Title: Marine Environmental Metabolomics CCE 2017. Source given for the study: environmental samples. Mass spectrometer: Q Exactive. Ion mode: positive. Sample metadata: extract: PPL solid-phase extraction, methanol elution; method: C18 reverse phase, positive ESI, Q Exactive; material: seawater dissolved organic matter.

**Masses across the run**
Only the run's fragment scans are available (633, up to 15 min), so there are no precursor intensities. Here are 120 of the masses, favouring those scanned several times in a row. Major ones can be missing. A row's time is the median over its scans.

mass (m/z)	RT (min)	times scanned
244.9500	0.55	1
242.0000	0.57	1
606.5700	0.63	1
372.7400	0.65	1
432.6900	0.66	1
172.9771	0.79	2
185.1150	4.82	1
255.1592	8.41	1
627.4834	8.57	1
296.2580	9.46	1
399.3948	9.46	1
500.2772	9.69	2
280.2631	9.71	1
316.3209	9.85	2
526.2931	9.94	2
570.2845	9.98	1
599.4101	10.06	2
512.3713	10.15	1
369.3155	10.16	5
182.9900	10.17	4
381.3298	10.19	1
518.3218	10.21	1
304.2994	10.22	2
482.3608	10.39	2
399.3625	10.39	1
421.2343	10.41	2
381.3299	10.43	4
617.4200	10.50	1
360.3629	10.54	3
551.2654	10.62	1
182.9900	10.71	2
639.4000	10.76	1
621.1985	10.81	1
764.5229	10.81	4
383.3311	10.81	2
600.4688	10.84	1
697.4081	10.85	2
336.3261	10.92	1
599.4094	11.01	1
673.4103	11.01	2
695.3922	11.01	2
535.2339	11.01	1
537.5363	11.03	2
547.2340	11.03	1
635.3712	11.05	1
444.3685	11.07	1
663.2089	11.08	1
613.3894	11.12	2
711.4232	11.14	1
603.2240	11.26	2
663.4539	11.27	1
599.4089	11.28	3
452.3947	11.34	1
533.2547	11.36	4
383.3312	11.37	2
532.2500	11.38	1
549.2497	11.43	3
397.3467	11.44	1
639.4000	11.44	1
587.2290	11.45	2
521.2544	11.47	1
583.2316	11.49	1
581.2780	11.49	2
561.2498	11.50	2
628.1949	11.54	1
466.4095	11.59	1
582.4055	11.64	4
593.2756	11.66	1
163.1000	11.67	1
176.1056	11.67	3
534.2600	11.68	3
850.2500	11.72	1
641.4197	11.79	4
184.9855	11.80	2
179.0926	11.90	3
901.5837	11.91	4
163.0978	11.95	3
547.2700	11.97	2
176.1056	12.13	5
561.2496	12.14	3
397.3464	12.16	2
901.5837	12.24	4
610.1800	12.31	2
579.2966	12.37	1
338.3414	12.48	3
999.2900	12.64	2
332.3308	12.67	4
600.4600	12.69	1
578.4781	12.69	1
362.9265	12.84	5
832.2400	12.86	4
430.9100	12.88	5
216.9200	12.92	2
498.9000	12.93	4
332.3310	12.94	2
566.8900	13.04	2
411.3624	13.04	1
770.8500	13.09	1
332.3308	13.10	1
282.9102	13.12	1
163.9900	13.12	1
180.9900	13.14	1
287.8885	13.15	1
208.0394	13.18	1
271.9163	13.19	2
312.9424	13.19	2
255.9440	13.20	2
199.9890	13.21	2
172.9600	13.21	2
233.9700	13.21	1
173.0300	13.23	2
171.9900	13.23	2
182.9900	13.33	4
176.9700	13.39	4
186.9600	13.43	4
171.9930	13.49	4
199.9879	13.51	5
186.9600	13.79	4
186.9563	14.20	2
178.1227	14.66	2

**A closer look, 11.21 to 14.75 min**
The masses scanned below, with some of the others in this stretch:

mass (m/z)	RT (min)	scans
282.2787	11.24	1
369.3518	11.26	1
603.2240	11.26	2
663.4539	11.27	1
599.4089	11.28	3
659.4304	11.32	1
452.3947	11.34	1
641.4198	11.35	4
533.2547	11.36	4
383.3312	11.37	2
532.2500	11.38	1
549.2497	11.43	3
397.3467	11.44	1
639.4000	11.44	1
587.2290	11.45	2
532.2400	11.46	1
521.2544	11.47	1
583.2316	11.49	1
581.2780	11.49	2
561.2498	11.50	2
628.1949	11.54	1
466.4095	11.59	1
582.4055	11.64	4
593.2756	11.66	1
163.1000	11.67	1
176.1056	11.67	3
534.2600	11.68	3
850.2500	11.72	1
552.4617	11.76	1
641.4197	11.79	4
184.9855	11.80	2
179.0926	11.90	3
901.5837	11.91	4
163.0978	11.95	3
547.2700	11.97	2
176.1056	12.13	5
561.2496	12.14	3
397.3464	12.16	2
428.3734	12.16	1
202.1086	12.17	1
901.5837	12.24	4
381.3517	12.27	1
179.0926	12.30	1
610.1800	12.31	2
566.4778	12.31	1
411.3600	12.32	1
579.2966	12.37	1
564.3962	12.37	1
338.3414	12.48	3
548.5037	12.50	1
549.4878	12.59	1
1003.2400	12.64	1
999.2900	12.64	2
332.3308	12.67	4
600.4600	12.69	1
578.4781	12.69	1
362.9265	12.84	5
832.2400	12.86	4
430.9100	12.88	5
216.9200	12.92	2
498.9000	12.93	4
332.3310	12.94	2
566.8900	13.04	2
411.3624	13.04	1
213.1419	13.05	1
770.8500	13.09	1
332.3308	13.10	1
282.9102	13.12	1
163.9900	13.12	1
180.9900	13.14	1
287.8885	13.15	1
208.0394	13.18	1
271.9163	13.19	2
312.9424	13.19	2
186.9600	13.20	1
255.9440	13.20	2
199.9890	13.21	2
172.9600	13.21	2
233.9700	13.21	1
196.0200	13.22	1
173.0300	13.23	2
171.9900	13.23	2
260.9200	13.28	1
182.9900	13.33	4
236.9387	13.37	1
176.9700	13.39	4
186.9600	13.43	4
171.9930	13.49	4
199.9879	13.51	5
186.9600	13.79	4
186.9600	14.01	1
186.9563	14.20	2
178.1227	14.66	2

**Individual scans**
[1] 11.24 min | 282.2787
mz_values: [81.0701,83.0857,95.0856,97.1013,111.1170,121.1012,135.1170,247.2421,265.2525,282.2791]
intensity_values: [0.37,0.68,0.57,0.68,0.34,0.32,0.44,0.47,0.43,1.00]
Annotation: Composition C18H36NO+; not identified further. Confidence 1.00. Class: Fatty Acyls. Possibly formed in the source.
Peak assignments: 81.0701 C6H9+; 83.0857 C6H11+ (loss of C12H25NO); 95.0856 C7H11+ (loss of C11H25NO); 97.1013 C7H13+ (loss of C11H23NO); 111.1170 C8H15+ (loss of C10H21NO); 121.1012 C9H13+; 135.1170 C10H15+; 247.2421 C18H31+ (loss of H2O + NH3); 265.2525 C18H33O+ (loss of NH3); 282.2791 precursor

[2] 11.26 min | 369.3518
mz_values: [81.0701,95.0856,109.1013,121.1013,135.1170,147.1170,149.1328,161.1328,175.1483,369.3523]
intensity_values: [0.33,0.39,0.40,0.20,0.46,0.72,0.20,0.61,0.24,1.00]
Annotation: Composition C27H45+; not identified further. Confidence 1.00. Class: Steroids and steroid derivatives.
Peak assignments: 81.0701 C6H9+; 95.0856 C7H11+; 109.1013 C8H13+; 121.1013 C9H13+; 135.1170 C10H15+; 147.1170 C11H15+; 149.1328 C11H17+; 161.1328 C12H17+; 175.1483 C13H19+ (loss of C14H26); 369.3523 precursor

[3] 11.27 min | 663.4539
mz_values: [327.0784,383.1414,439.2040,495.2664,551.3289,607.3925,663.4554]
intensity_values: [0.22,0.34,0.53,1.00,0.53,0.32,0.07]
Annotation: Putatively Tris(2,4-di-tert-butylphenyl)phosphate (C42H63O4P, [M+H]+): CC(C)(C)c1ccc(OP(=O)(Oc2ccc(C(C)(C)C)cc2C(C)(C)C)Oc2ccc(C(C)(C)C)cc2C(C)(C)C)c(C(C)(C)C)c1.
Peak assignments: 383.1414 C22H24O4P+; 439.2040 C26H32O4P+; 495.2664 C30H40O4P+ (loss of C12H24); 551.3289 C34H48O4P+ (loss of C8H16); 607.3925 C38H56O4P+ (loss of C4H8); 663.4554 precursor

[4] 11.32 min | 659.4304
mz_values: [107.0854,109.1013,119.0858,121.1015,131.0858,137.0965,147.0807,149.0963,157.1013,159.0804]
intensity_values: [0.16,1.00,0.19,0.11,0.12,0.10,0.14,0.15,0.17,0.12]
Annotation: Neutral formula C42H58O6 ([M+H]+); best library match Fucoxanthin, SMILES CC(=O)OC1CC(C)(C)C(=C=CC(C)=CC=CC(C)=CC=CC=C(C)C=CC=C(C)C(=O)CC23OC2(C)CC(O)CC3(C)C)C(C)(O)C1.
Peak assignments: 107.0854 C8H11+; 109.1013 C8H13+; 119.0858 C9H11+; 121.1015 C9H13+; 131.0858 C10H11+; 137.0965 C9H13O+; 147.0807 C10H11O+; 149.0963 C10H13O+; 157.1013 C12H13+; 159.0804 C11H11O+

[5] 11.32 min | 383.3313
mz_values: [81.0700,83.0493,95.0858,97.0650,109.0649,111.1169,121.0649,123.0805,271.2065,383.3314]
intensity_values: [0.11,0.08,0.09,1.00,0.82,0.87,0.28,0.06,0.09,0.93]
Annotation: Likely formula C27H42O ([M+H]+, ion C27H43O+). Confidence 0.97. Class: Steroids and steroid derivatives.
Peak assignments: 81.0700 C6H9+; 83.0493 C5H7O+; 95.0858 C7H11+; 97.0650 C6H9O+; 109.0649 C7H9O+; 111.1169 C8H15+; 121.0649 C8H9O+; 123.0805 C8H11O+; 271.2065 C19H27O+ (loss of C8H16); 383.3314 precursor

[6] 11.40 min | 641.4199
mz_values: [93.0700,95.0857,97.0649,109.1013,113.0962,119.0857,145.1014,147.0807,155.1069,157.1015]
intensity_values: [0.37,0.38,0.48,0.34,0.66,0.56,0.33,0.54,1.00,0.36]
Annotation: Comes out with scan 4, and the two masses fit one molecule, C42H58O6, as [M+H]+ there and [M+H-H2O]+ here. The ion is then C42H57O5+.
Peak assignments: 93.0700 C7H9+; 95.0857 C7H11+; 97.0649 C6H9O+; 109.1013 C8H13+; 113.0962 C7H13O+; 119.0857 C9H11+; 145.1014 C11H13+; 147.0807 C10H11O+; 155.1069 C9H15O2+; 157.1015 C12H13+

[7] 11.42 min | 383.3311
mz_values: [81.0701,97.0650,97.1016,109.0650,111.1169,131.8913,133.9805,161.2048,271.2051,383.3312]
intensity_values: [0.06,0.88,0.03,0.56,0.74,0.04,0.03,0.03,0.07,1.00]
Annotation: Composition C27H43O+; not identified further. Confidence 1.00.
Peak assignments: 81.0701 C6H9+; 97.0650 C6H9O+; 109.0650 C7H9O+; 111.1169 C8H15+; 271.2051 C19H27O+ (loss of C8H16); 383.3312 precursor

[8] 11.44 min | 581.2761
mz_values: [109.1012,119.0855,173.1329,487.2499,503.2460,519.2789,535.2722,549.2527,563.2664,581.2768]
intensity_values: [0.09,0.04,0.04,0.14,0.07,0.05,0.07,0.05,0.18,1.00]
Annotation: Composition C34H37N4O5+; not identified further. Confidence 0.93.
Peak assignments: 109.1012 C8H13+; 119.0855 C9H11+; 173.1329 C13H17+; 535.2722 C33H35N4O3+ (loss of CH2O2); 563.2664 C34H35N4O4+ (loss of H2O); 581.2768 precursor

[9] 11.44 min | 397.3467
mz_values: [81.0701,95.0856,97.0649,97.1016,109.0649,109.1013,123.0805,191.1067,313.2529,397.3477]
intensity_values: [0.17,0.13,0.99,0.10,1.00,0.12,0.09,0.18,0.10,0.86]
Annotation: Likely formula C28H44O ([M+H]+, ion C28H45O+). Confidence 0.95.
Peak assignments: 81.0701 C6H9+; 95.0856 C7H11+; 97.0649 C6H9O+; 97.1016 C7H13+; 109.0649 C7H9O+; 109.1013 C8H13+; 123.0805 C8H11O+; 313.2529 C22H33O+ (loss of C6H12); 397.3477 precursor

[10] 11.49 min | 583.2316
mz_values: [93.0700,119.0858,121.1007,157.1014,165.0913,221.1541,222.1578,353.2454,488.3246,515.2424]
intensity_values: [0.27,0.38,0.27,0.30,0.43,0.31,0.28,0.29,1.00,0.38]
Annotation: By mass alone: 165.0913 C10H13O2+, 157.1014 C12H13+, 121.1007 C9H13+, 119.0858 C9H11+, 93.0700 C7H9+.

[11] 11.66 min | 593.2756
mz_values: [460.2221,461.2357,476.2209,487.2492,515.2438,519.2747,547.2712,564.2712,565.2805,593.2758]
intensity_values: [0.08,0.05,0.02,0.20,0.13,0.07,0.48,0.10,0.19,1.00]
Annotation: Best ion formula, uncertain: C35H37N4O5+. Confidence 0.72.
Peak assignments: 460.2221 C27H30N3O4+ (loss of C8H7NO); 461.2357 C32H31NO2+•; 515.2438 C33H31N4O2+ (loss of C2H6O3); 519.2747 C33H35N4O2+ (loss of C2H2O3); 547.2712 C34H35N4O3+ (loss of CH2O2); 565.2805 C34H37N4O4+ (loss of CO); 593.2758 precursor

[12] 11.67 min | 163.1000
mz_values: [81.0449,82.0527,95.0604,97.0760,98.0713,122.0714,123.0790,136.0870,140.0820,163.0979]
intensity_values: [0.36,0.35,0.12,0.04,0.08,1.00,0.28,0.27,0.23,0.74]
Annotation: Composition C8H11N4+; not identified further. Confidence 0.92.
Peak assignments: 81.0449 C4H5N2+ (loss of C4H6N2); 95.0604 C5H7N2+ (loss of C3H4N2); 97.0760 C5H9N2+ (loss of C3H2N2); 98.0713 C4H8N3+ (loss of C4H3N); 122.0714 C6H8N3+ (loss of C2H3N); 123.0790 C6H9N3+•; 136.0870 C7H10N3+ (loss of HCN); 163.0979 precursor

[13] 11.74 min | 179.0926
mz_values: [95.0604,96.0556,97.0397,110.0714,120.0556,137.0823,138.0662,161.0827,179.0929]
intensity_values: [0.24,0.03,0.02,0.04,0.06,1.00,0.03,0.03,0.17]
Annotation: Composition C8H11N4O+; not identified further. Confidence 1.00.
Peak assignments: 95.0604 C5H7N2+ (loss of C3H4N2O); 120.0556 C6H6N3+ (loss of C2H5NO); 137.0823 C6H9N4+ (loss of C2H2O); 179.0929 precursor

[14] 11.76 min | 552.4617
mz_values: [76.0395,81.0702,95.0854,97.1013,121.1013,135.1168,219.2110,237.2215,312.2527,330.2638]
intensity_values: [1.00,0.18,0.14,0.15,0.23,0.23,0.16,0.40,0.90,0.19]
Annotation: Likely formula C33H61NO5 ([M+H]+, ion C33H62NO5+). Confidence 0.93.
Peak assignments: 76.0395 C2H6NO2+; 81.0702 C6H9+; 95.0854 C7H11+; 97.1013 C7H13+; 121.1013 C9H13+; 135.1168 C10H15+; 219.2110 C16H27+; 237.2215 C16H29O+; 312.2527 C18H34NO3+; 330.2638 C18H36NO4+
Chance of each structure for C33H61NO5 [M+H]+: CC(C)CCCCCCCC=CCCC(=O)OC(CCCCCCCCCCC(C)C)CC(=O)NCC(=O)O 18%; 2-[8-[(Z)-pentadec-9-enoyl]oxyhexadecanoylamino]acetic acid, CCCCCC=CCCCCCCCC(=O)OC(CCCCCCCC)CCCCCCC(=O)NCC(=O)O 6%; 2-[8-[(Z)-hexadec-9-enoyl]oxypentadecanoylamino]acetic acid, CCCCCCC=CCCCCCCCC(=O)OC(CCCCCCC)CCCCCCC(=O)NCC(=O)O 3%; other 73%

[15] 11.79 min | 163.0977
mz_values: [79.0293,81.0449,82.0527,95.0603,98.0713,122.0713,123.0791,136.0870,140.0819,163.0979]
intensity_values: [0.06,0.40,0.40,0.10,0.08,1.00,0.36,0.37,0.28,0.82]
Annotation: Composition C8H11N4+; not identified further. Confidence 1.00.
Peak assignments: 79.0293 C4H3N2+ (loss of C4H8N2); 81.0449 C4H5N2+ (loss of C4H6N2); 95.0603 C5H7N2+ (loss of C3H4N2); 98.0713 C4H8N3+ (loss of C4H3N); 122.0713 C6H8N3+ (loss of C2H3N); 123.0791 C6H9N3+•; 136.0870 C7H10N3+ (loss of HCN); 163.0979 precursor

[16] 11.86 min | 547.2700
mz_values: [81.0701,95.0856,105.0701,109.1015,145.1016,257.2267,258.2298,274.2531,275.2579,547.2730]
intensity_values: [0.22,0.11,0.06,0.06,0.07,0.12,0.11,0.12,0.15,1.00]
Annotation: By mass alone: 145.1016 C11H13+, 109.1015 C8H13+, 105.0701 C8H9+, 95.0856 C7H11+, 81.0701 C6H9+.

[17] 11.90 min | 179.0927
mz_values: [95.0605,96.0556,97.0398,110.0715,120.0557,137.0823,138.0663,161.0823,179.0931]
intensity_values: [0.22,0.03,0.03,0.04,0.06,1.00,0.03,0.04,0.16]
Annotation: Composition C8H11N4O+; not identified further. Confidence 1.00.
Peak assignments: 95.0605 C5H7N2+ (loss of C3H4N2O); 120.0557 C6H6N3+ (loss of C2H5NO); 137.0823 C6H9N4+ (loss of C2H2O); 161.0823 C8H9N4+ (loss of H2O); 179.0931 precursor

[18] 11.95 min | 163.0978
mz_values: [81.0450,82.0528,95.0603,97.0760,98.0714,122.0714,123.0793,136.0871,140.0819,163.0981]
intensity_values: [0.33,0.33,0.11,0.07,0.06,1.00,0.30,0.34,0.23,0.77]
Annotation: Composition C8H11N4+; not identified further. Confidence 1.00.
Peak assignments: 81.0450 C4H5N2+ (loss of C4H6N2); 95.0603 C5H7N2+ (loss of C3H4N2); 97.0760 C5H9N2+ (loss of C3H2N2); 98.0714 C4H8N3+ (loss of C4H3N); 122.0714 C6H8N3+ (loss of C2H3N); 123.0793 C6H9N3+•; 136.0871 C7H10N3+ (loss of HCN); 163.0981 precursor

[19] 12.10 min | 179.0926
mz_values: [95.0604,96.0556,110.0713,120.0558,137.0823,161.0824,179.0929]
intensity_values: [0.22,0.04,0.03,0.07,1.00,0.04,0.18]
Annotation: Composition C8H11N4O+; not identified further. Confidence 1.00.
Peak assignments: 95.0604 C5H7N2+ (loss of C3H4N2O); 120.0558 C6H6N3+ (loss of C2H5NO); 137.0823 C6H9N4+ (loss of C2H2O); 161.0824 C8H9N4+ (loss of H2O); 179.0929 precursor

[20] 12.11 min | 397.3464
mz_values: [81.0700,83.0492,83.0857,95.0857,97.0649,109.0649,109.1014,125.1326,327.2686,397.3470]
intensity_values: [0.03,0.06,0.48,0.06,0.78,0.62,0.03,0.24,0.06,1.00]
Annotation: Composition C28H45O+; not identified further. Confidence 1.00. Class: Steroids and steroid derivatives.
Peak assignments: 81.0700 C6H9+; 83.0492 C5H7O+; 83.0857 C6H11+; 95.0857 C7H11+; 97.0649 C6H9O+; 109.0649 C7H9O+; 125.1326 C9H17+; 327.2686 C23H35O+ (loss of C5H10); 397.3470 precursor

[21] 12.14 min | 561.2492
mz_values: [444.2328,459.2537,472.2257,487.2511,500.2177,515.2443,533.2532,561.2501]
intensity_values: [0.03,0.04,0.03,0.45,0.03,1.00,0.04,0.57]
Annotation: Best ion formula, uncertain: C34H33N4O4+. Confidence 0.66.
Peak assignments: 459.2537 C31H31N4+ (loss of C3H2O4); 515.2443 C33H31N4O2+ (loss of CH2O2); 561.2501 precursor

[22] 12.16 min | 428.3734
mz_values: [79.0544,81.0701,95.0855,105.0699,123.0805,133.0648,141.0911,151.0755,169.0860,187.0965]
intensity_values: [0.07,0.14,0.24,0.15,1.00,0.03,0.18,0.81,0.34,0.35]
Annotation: Composition C25H50NO4+; not identified further. Confidence 1.00.
Peak assignments: 79.0544 C6H7+; 81.0701 C6H9+; 95.0855 C7H11+; 105.0699 C8H9+; 123.0805 C8H11O+; 141.0911 C8H13O2+; 151.0755 C9H11O2+; 169.0860 C9H13O3+; 187.0965 C9H15O4+

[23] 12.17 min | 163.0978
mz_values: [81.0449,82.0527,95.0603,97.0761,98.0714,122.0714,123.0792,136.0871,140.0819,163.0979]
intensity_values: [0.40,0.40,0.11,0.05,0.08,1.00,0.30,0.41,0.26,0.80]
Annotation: Composition C8H11N4+; not identified further. Confidence 1.00.
Peak assignments: 81.0449 C4H5N2+ (loss of C4H6N2); 95.0603 C5H7N2+ (loss of C3H4N2); 97.0761 C5H9N2+ (loss of C3H2N2); 98.0714 C4H8N3+ (loss of C4H3N); 122.0714 C6H8N3+ (loss of C2H3N); 123.0792 C6H9N3+•; 136.0871 C7H10N3+ (loss of HCN); 163.0979 precursor

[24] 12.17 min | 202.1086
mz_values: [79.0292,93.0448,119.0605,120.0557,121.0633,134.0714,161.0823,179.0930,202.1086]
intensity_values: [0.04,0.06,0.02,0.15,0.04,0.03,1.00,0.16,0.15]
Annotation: Composition C10H12N5+; not identified further. Confidence 1.00.
Peak assignments: 79.0292 C4H3N2+ (loss of C6H9N3); 93.0448 C5H5N2+ (loss of C5H7N3); 120.0557 C6H6N3+ (loss of C4H6N2); 161.0823 C8H9N4+ (loss of C2H3N); 202.1086 precursor

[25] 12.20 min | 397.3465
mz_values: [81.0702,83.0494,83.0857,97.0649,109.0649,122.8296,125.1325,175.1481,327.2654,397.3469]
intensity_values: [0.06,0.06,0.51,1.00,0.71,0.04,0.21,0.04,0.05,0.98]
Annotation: Composition C28H45O+; not identified further. Confidence 1.00. Class: Steroids and steroid derivatives.
Peak assignments: 81.0702 C6H9+; 83.0494 C5H7O+; 83.0857 C6H11+; 97.0649 C6H9O+; 109.0649 C7H9O+; 125.1325 C9H17+; 175.1481 C13H19+; 397.3469 precursor

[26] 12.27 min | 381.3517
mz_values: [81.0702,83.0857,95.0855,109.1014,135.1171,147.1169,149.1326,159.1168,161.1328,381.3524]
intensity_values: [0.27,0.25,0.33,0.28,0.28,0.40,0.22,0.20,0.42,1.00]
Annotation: Composition C28H45+; not identified further. Confidence 1.00.
Peak assignments: 81.0702 C6H9+; 83.0857 C6H11+; 95.0855 C7H11+; 109.1014 C8H13+; 135.1171 C10H15+; 147.1169 C11H15+; 149.1326 C11H17+; 159.1168 C12H15+; 161.1328 C12H17+; 381.3524 precursor
Chance of each structure: 24-Methylenecholesterol, C=C(CCC(C)C1CCC2C3CC=C4CC(O)CCC4(C)C3CCC12C)C(C)C as [M+H-H2O]+ 7%; CC(CC1=CCCCC1)C1CCC2C3CC=C4CCCCC4(C)C3CCC12C as [M+H]+ 4%; CC(C=CC(C)C(C)C)=C1CCC2C3CC=C4CCCCC4(C)C3CCC12C as [M+H]+ 3%; CCC(C)(O)CCCC(C)C1CCC2C3CC=C4CC(O)CCC4(C)C3CCC12C as [M+H-2H2O]+ 3%; other 83%

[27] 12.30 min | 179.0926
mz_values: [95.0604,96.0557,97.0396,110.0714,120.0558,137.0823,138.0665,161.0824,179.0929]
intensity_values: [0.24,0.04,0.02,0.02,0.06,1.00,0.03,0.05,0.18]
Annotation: Composition C8H11N4O+; not identified further. Confidence 1.00.
Peak assignments: 95.0604 C5H7N2+ (loss of C3H4N2O); 120.0558 C6H6N3+ (loss of C2H5NO); 137.0823 C6H9N4+ (loss of C2H2O); 161.0824 C8H9N4+ (loss of H2O); 179.0929 precursor

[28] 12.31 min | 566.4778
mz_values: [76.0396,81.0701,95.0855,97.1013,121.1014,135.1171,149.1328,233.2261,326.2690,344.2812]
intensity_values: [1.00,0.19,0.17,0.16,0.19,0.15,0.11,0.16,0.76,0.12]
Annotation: Composition C34H64NO5+; not identified further. Confidence 1.00. Class: Carboxylic acids and derivatives.
Peak assignments: 76.0396 C2H6NO2+; 81.0701 C6H9+; 95.0855 C7H11+; 97.1013 C7H13+; 121.1014 C9H13+; 135.1171 C10H15+; 149.1328 C11H17+; 233.2261 C17H29+; 326.2690 C19H36NO3+

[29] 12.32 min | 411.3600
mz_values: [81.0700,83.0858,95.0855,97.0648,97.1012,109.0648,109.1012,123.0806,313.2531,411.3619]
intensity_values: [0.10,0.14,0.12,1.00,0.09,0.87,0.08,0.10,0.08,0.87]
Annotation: Likely formula C29H46O ([M+H]+, ion C29H47O+). Confidence 0.98.
Peak assignments: 81.0700 C6H9+; 83.0858 C6H11+; 95.0855 C7H11+; 97.0648 C6H9O+; 97.1012 C7H13+; 109.0648 C7H9O+; 109.1012 C8H13+; 123.0806 C8H11O+; 313.2531 C22H33O+ (loss of C7H14); 411.3619 precursor
Chance of each structure for C29H46O [M+H]+: Stigmasta-4,22-dien-3-one, CCC(C=CC(C)C1CCC2C3CCC4=CC(=O)CCC4(C)C3CCC12C)C(C)C 21%; C=C(CCC(C)C1CCC2C3CCC4=CC(=O)CCC4(C)C3CCC12C)C(C)CC 3%; other 76%

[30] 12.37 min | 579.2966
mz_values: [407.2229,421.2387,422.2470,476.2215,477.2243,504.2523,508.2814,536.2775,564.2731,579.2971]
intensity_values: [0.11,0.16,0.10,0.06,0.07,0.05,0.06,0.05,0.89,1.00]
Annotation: Likely formula C35H38N4O4 ([M+H]+, ion C35H39N4O4+). Confidence 0.95. Class: Tetrapyrroles and derivatives.
Peak assignments: 476.2215 C32H30NO3+ (loss of C3H9N3O); 564.2731 C34H36N4O4+•; 579.2971 precursor
Chance of each structure for C35H38N4O4 [M+H]+: CCC1=C(C)C2=NC1=CC1=C(C)C3=C(O)CC(=C4NC(=C(C)C5=NC(=C2)C(C(C)=O)=C5C)C(C)C4CCC(=O)OC)C3=N1 13%; CCC(O)=C1C2=NC(=C1C)C=C1NC(=C3CC(=O)C4=C(C)C(=CC5=NC(=C2)C(C)=C5CC)N=C34)C(CCC(=O)OC)C1C 6%; other 81%

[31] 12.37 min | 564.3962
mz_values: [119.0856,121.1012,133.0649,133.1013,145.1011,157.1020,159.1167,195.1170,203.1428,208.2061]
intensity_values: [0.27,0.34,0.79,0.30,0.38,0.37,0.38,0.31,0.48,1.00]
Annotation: Candidate ion formulas, none certain: C36H55NO2P+, score 0.09. By mass alone: 159.1167 C12H15+, 145.1011 C11H13+, 133.1013 C10H13+, 121.1012 C9H13+, 119.0856 C9H11+.

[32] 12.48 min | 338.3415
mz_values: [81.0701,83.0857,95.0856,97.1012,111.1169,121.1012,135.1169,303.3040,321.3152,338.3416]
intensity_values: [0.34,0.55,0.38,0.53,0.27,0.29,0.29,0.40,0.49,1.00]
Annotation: Likely formula C22H43NO ([M+H]+, ion C22H44NO+). Confidence 0.97.
Peak assignments: 81.0701 C6H9+; 83.0857 C6H11+; 95.0856 C7H11+; 97.1012 C7H13+; 111.1169 C8H15+; 121.1012 C9H13+; 135.1169 C10H15+; 303.3040 C22H39+ (loss of H2O + NH3); 321.3152 C22H41O+ (loss of NH3); 338.3416 precursor

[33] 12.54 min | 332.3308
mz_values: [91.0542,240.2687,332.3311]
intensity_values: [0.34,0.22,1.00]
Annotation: [M]+ of C23H42N: Benzyl-dimethyl-tetradecylammonium, CCCCCCCCCCCCCC[N+](C)(C)Cc1ccccc1, or an isomer much like it. Confidence 0.99.
Peak assignments: 91.0542 C7H7+; 240.2687 C16H34N+ (loss of C7H8); 332.3311 precursor

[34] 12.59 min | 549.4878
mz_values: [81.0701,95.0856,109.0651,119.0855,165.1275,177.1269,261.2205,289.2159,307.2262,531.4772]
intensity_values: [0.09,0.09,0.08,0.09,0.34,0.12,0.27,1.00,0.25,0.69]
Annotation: Composition C35H65O4+; not identified further. Confidence 0.99.
Peak assignments: 81.0701 C6H9+; 95.0856 C7H11+; 109.0651 C7H9O+; 119.0855 C9H11+; 165.1275 C11H17O+; 177.1269 C12H17O+; 261.2205 C18H29O+; 289.2159 C19H29O2+; 307.2262 C19H31O3+; 531.4772 C35H63O3+ (loss of H2O)

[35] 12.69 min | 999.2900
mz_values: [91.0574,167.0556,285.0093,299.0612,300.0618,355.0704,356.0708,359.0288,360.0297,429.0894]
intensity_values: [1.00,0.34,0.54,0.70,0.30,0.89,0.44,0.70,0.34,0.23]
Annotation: Likely siloxane background ion. Confidence 0.95.

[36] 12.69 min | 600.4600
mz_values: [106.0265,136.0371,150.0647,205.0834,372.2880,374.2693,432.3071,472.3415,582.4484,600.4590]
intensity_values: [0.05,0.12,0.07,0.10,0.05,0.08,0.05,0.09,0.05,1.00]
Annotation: Candidate ion formulas, none certain: C35H63NNaO5+, score 0.33. Precursor loses H2O to 582.4484.

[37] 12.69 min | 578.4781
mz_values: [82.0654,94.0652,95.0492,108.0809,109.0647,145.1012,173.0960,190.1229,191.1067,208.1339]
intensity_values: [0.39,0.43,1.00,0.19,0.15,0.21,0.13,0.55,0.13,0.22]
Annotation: The ion is best explained as C35H64NO5+.
Peak assignments: 95.0492 C6H7O+; 109.0647 C7H9O+; 145.1012 C11H13+; 173.0960 C12H13O+; 190.1229 C12H16NO+; 191.1067 C12H15O2+; 208.1339 C12H18NO2+

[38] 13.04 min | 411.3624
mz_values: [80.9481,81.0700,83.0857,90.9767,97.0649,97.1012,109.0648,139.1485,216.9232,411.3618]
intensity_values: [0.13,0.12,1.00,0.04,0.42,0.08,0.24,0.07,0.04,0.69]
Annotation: Composition C29H47O+; not identified further. Confidence 1.00. Class: Steroids and steroid derivatives.
Peak assignments: 81.0700 C6H9+; 83.0857 C6H11+; 97.0649 C6H9O+; 97.1012 C7H13+; 109.0648 C7H9O+; 139.1485 C10H19+; 411.3618 precursor

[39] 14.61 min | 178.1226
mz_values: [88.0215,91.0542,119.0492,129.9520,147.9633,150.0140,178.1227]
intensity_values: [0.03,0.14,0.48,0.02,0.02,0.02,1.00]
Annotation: Composition C11H16NO+; not identified further. Confidence 1.00.
Peak assignments: 91.0542 C7H7+ (loss of C4H9NO); 119.0492 C8H7O+ (loss of C3H9N); 178.1227 precursor
Chance of each structure for C11H16NO [M]+: trimethyl(phenacyl)azanium, C[N+](C)(C)CC(=O)c1ccccc1 51%; other 49%

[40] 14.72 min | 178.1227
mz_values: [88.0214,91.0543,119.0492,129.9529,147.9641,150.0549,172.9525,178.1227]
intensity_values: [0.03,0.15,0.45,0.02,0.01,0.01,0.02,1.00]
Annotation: Composition C11H16NO+; not identified further. Confidence 1.00.
Peak assignments: 91.0543 C7H7+ (loss of C4H9NO); 119.0492 C8H7O+ (loss of C3H9N); 178.1227 precursor
Chance of each structure for C11H16NO [M]+: [(E)-2-(4-hydroxyphenyl)ethenyl]-trimethylazanium, C[N+](C)(C)C=Cc1ccc(O)cc1 12%; trimethyl(phenacyl)azanium, C[N+](C)(C)CC(=O)c1ccccc1 10%; trimethyl-(4-methylbenzoyl)azanium, Cc1ccc(C(=O)[N+](C)(C)C)cc1 6%; (2-formylphenyl)methyl-trimethylazanium, C[N+](C)(C)Cc1ccccc1C=O 5%; other 67%

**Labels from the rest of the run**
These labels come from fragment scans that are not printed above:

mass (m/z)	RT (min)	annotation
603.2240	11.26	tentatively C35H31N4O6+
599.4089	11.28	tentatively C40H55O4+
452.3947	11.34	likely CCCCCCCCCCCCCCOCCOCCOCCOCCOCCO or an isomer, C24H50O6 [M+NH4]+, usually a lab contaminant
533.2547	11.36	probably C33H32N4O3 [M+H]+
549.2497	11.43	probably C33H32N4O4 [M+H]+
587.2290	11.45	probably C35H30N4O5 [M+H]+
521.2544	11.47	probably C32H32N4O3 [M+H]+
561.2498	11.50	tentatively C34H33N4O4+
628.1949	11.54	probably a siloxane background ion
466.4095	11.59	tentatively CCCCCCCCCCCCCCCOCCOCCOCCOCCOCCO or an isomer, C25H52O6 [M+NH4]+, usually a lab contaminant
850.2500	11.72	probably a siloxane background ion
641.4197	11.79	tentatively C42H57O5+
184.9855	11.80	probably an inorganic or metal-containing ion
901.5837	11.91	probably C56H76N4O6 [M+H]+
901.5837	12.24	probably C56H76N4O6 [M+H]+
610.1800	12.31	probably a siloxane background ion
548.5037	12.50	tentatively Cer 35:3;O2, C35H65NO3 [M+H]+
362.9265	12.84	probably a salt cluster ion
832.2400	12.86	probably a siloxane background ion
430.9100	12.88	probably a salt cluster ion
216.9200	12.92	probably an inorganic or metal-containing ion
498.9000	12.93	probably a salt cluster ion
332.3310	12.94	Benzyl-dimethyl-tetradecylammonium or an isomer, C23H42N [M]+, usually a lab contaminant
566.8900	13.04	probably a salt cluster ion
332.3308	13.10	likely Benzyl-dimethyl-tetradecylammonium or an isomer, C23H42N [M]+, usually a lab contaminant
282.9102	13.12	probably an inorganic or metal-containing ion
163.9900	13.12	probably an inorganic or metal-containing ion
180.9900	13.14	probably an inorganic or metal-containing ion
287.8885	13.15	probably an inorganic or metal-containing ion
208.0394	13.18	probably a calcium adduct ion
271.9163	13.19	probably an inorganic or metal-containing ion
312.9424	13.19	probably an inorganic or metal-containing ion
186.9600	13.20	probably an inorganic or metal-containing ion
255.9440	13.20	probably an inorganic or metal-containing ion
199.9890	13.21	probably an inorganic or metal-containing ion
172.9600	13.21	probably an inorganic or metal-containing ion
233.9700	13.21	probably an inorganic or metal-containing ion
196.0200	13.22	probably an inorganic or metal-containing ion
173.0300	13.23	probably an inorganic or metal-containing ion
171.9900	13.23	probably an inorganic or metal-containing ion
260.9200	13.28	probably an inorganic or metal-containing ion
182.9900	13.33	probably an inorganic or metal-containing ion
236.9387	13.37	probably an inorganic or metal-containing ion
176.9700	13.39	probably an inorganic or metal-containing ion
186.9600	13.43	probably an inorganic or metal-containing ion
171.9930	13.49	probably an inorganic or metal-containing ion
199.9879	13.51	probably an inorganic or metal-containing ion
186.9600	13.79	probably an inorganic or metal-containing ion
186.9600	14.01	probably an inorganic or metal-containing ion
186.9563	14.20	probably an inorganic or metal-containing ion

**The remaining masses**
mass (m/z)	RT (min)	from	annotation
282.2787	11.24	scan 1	C18H36NO+
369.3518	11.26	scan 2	C27H45+
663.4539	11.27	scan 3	putatively Tris(2,4-di-tert-butylphenyl)phosphate, C42H63O4P [M+H]+, usually a lab contaminant
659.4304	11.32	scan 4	putatively Fucoxanthin, C42H58O6 [M+H]+
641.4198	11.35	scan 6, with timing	probably [M+H-H2O]+ of the molecule that gives 659.4304 (putatively Fucoxanthin)
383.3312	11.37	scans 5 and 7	probably C27H42O [M+H]+
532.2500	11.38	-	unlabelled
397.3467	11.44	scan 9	probably C28H44O [M+H]+
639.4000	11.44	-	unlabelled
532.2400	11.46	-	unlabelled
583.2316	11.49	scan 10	unlabelled
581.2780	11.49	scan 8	C34H37N4O5+
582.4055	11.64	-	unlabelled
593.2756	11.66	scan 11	tentatively C35H37N4O5+
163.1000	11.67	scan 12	C8H11N4+
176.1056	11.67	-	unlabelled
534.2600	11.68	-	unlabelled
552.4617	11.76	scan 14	probably C33H61NO5 [M+H]+
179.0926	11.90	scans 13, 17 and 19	C8H11N4O+
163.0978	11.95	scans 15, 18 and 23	C8H11N4+
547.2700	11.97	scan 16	unlabelled
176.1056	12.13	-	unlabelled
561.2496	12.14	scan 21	tentatively C34H33N4O4+
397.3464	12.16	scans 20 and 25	C28H45O+
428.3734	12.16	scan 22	C25H50NO4+
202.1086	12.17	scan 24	C10H12N5+
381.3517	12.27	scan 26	C28H45+
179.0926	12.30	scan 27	C8H11N4O+
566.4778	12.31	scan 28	C34H64NO5+
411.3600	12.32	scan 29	probably C29H46O [M+H]+
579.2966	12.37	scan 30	probably C35H38N4O4 [M+H]+
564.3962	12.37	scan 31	unlabelled
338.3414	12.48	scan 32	probably C22H43NO [M+H]+
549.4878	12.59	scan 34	C35H65O4+
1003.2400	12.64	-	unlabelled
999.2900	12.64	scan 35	probably a siloxane background ion
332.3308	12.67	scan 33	Benzyl-dimethyl-tetradecylammonium or an isomer, C23H42N [M]+, usually a lab contaminant
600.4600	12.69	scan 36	unlabelled
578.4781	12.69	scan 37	C35H64NO5+
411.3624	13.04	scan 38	C29H47O+
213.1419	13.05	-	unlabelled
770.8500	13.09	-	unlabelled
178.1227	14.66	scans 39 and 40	C11H16NO+

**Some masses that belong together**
- At 11.32 min, 2 masses probably come from one molecule, putatively Fucoxanthin (C42H58O6): 659.4304 [M+H]+ and 641.4198 [M+H-H2O]+.